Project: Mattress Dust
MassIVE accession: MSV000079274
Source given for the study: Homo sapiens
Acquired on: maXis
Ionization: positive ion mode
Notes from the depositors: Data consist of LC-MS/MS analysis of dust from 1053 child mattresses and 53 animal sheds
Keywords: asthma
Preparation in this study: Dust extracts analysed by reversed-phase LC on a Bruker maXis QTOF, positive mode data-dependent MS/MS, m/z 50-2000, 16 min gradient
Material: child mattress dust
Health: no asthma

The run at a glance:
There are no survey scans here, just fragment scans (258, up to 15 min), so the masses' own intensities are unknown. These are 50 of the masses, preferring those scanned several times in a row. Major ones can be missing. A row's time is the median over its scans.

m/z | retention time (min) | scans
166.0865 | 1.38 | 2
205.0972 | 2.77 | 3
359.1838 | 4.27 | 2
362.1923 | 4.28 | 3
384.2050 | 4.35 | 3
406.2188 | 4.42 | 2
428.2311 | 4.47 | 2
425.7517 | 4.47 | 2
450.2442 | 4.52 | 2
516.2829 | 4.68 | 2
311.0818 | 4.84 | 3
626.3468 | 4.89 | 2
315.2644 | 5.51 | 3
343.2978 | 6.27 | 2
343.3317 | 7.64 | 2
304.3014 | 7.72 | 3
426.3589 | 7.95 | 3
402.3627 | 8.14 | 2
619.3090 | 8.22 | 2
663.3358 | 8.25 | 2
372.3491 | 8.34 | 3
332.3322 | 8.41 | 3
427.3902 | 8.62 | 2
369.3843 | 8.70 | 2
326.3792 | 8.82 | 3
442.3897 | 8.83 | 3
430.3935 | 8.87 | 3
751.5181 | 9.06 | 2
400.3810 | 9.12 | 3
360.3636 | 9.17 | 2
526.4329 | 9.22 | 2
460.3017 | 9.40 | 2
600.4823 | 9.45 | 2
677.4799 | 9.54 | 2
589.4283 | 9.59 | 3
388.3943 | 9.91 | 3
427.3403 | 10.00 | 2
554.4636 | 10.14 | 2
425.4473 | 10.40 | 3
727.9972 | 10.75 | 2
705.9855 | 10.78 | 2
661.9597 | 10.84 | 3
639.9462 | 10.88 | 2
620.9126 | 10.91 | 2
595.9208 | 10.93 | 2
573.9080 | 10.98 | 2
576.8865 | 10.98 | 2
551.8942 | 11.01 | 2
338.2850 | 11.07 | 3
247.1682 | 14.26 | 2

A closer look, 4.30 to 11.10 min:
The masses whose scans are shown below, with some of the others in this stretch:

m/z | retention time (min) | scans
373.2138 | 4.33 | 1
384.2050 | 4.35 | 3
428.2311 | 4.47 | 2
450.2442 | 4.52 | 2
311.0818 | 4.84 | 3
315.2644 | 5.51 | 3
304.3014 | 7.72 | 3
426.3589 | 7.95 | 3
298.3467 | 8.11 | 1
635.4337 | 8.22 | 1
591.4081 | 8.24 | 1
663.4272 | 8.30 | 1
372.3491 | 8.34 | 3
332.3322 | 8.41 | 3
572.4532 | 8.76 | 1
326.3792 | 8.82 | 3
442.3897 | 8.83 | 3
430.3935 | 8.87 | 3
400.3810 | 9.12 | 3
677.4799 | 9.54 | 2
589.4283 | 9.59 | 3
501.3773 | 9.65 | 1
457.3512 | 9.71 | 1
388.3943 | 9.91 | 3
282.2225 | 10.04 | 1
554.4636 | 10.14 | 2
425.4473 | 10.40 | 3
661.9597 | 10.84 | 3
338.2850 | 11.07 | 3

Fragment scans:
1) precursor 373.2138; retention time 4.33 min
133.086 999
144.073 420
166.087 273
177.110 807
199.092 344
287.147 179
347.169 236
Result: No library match. Formula candidates: C18H33N2O4S+ 0.09.

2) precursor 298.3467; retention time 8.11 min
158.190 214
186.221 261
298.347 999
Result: Composition C20H44N+; not identified further. Estimated probability 1.00. Class: Organonitrogen compounds.
Peaks: m/z 158.190 C10H24N+ loss of C10H20 | m/z 186.221 C12H28N+ loss of C8H16 | m/z 298.347 C20H44N+ precursor

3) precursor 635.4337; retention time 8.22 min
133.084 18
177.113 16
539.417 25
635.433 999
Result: C31H64NaO11+; most likely C31H64O11 as [M+Na]+. No structure assigned. This ion alone may not settle the call. Estimated probability 0.71.
Peaks: m/z 539.417 C28H59O9+ loss of C3H5NaO2 | m/z 635.433 C31H64NaO11+ precursor

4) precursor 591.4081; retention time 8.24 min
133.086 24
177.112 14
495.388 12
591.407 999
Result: Best ion formula, uncertain: C31H59O10+. This ion alone may not settle the call. Estimated probability 0.76.
Peaks: m/z 495.388 C26H55O8+ loss of C5H4O2 | m/z 591.407 C31H59O10+ precursor

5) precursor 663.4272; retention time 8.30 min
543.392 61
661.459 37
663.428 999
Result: Tentatively CCCCCCCCCCCC(=O)OCCOCCOCCOCCOCCOCCOCCOCCOCCOCCO or a related isomer (C32H64O12, [M+Na]+). This scan alone may not settle the call. Estimated probability 0.55.

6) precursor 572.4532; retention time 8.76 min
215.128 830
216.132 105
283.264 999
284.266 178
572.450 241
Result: Best ion formula, uncertain: C32H62NO7+. Estimated probability 0.67.
Peaks: m/z 215.128 C11H19O4+ | m/z 283.264 C18H35O2+ | m/z 572.450 C32H62NO7+ precursor
Candidates for C32H62NO7 [M]+, with the chance of each: CCCCCCCCCCCCCCCC(=O)OCC[N+](C)(CCO)CCOC(=O)CCCCCCCC(=O)O (in silico) 0.14 | none of these 0.86

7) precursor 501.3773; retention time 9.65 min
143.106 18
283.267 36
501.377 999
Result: Composition C26H54NaO7+; not identified further. This ion alone may not settle the call.

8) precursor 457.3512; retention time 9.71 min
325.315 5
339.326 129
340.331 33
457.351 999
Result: Best ion formula, uncertain: C24H50NaO6+. This ion alone may not settle the call. Estimated probability 0.71.
Peaks: m/z 339.326 C22H43O2+ | m/z 457.351 C24H50NaO6+ precursor

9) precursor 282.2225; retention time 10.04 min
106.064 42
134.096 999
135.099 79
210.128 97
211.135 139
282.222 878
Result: [M+H]+ of C20H27N; best candidate, uncertain: N-phenyl-4-(2,4,4-trimethylpentan-2-yl)aniline, CC(C)(C)CC(C)(C)c1ccc(Nc2ccccc2)cc1. Estimated probability 0.58. Class: Benzene and substituted derivatives.
Peaks: m/z 106.064 C7H8N+ loss of C13H20 | m/z 134.096 C9H12N+ loss of C11H16 | m/z 210.128 C15H16N+ loss of C5H12 | m/z 282.222 C20H28N+ precursor
Candidates for C20H27N [M+H]+, with the chance of each: N-phenyl-4-(2,4,4-trimethylpentan-2-yl)aniline, CC(C)(C)CC(C)(C)c1ccc(Nc2ccccc2)cc1 0.58 | DBDPA, CC(C)(C)c1ccc(Nc2ccc(C(C)(C)C)cc2)cc1 0.10 | 4-(2-methylheptan-2-yl)-N-phenylaniline, CCCCCC(C)(C)c1ccc(Nc2ccccc2)cc1 0.06 | none of these 0.26

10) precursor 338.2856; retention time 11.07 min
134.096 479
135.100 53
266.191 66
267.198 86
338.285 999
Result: [M+H]+ of C24H35N, probably CC(C)(C)CC(C)(C)c1ccc(Nc2ccc(C(C)(C)C)cc2)cc1. Estimated probability 0.75. Class: Benzene and substituted derivatives.
Peaks: m/z 134.096 C9H12N+ | m/z 266.191 C19H24N+ loss of C5H12 | m/z 338.285 C24H36N+ precursor
Candidates for C24H35N [M+H]+, with the chance of each: CC(C)(C)CC(C)(C)c1ccc(Nc2ccc(C(C)(C)C)cc2)cc1 0.75 | none of these 0.25

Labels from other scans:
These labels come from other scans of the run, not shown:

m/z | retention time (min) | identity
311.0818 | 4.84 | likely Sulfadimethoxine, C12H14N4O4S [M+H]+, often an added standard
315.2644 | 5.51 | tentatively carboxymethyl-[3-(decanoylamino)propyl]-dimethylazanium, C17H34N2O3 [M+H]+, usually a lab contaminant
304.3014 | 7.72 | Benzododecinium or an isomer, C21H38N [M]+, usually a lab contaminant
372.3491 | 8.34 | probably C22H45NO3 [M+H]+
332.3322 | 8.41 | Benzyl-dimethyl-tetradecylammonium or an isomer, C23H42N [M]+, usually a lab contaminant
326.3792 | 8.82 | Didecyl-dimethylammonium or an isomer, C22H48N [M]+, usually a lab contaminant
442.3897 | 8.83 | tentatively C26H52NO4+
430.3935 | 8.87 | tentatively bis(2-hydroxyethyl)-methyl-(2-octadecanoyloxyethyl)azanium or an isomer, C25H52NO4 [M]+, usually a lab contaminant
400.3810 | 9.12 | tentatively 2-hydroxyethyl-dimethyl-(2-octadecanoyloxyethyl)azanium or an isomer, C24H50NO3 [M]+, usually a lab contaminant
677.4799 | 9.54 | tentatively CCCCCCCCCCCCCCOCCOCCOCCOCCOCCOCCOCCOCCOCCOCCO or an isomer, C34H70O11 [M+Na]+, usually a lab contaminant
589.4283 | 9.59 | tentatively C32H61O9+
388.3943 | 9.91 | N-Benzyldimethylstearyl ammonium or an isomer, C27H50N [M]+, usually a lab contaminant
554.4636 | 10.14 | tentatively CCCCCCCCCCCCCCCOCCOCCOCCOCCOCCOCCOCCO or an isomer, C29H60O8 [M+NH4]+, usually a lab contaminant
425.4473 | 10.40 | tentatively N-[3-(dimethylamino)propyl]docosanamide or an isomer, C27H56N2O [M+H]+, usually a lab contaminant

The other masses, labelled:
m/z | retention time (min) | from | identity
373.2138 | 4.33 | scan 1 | unknown
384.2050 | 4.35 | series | probably a PEG-type polymer or detergent, in a series with steps of C2H4O
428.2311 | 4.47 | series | probably a PEG-type polymer or detergent, in a series with steps of C2H4O
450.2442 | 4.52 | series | probably a PEG-type polymer or detergent, in a series with steps of C2H4O
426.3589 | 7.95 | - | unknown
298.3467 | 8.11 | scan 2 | C20H44N+
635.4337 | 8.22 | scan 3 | probably C31H64O11 [M+Na]+
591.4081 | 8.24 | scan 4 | tentatively C31H59O10+
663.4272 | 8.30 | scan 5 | tentatively CCCCCCCCCCCC(=O)OCCOCCOCCOCCOCCOCCOCCOCCOCCOCCO or an isomer, C32H64O12 [M+Na]+, usually a lab contaminant
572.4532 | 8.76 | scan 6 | tentatively C32H62NO7+
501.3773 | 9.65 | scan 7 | probably C26H54NaO7+
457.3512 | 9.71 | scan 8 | tentatively C24H50NaO6+
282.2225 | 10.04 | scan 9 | tentatively N-phenyl-4-(2,4,4-trimethylpentan-2-yl)aniline, C20H27N [M+H]+, usually a lab contaminant
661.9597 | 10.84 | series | probably a PEG-type polymer or detergent, in a series with steps of C2H4O
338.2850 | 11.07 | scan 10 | likely CC(C)(C)CC(C)(C)c1ccc(Nc2ccc(C(C)(C)C)cc2)cc1, C24H35N [M+H]+, usually a lab contaminant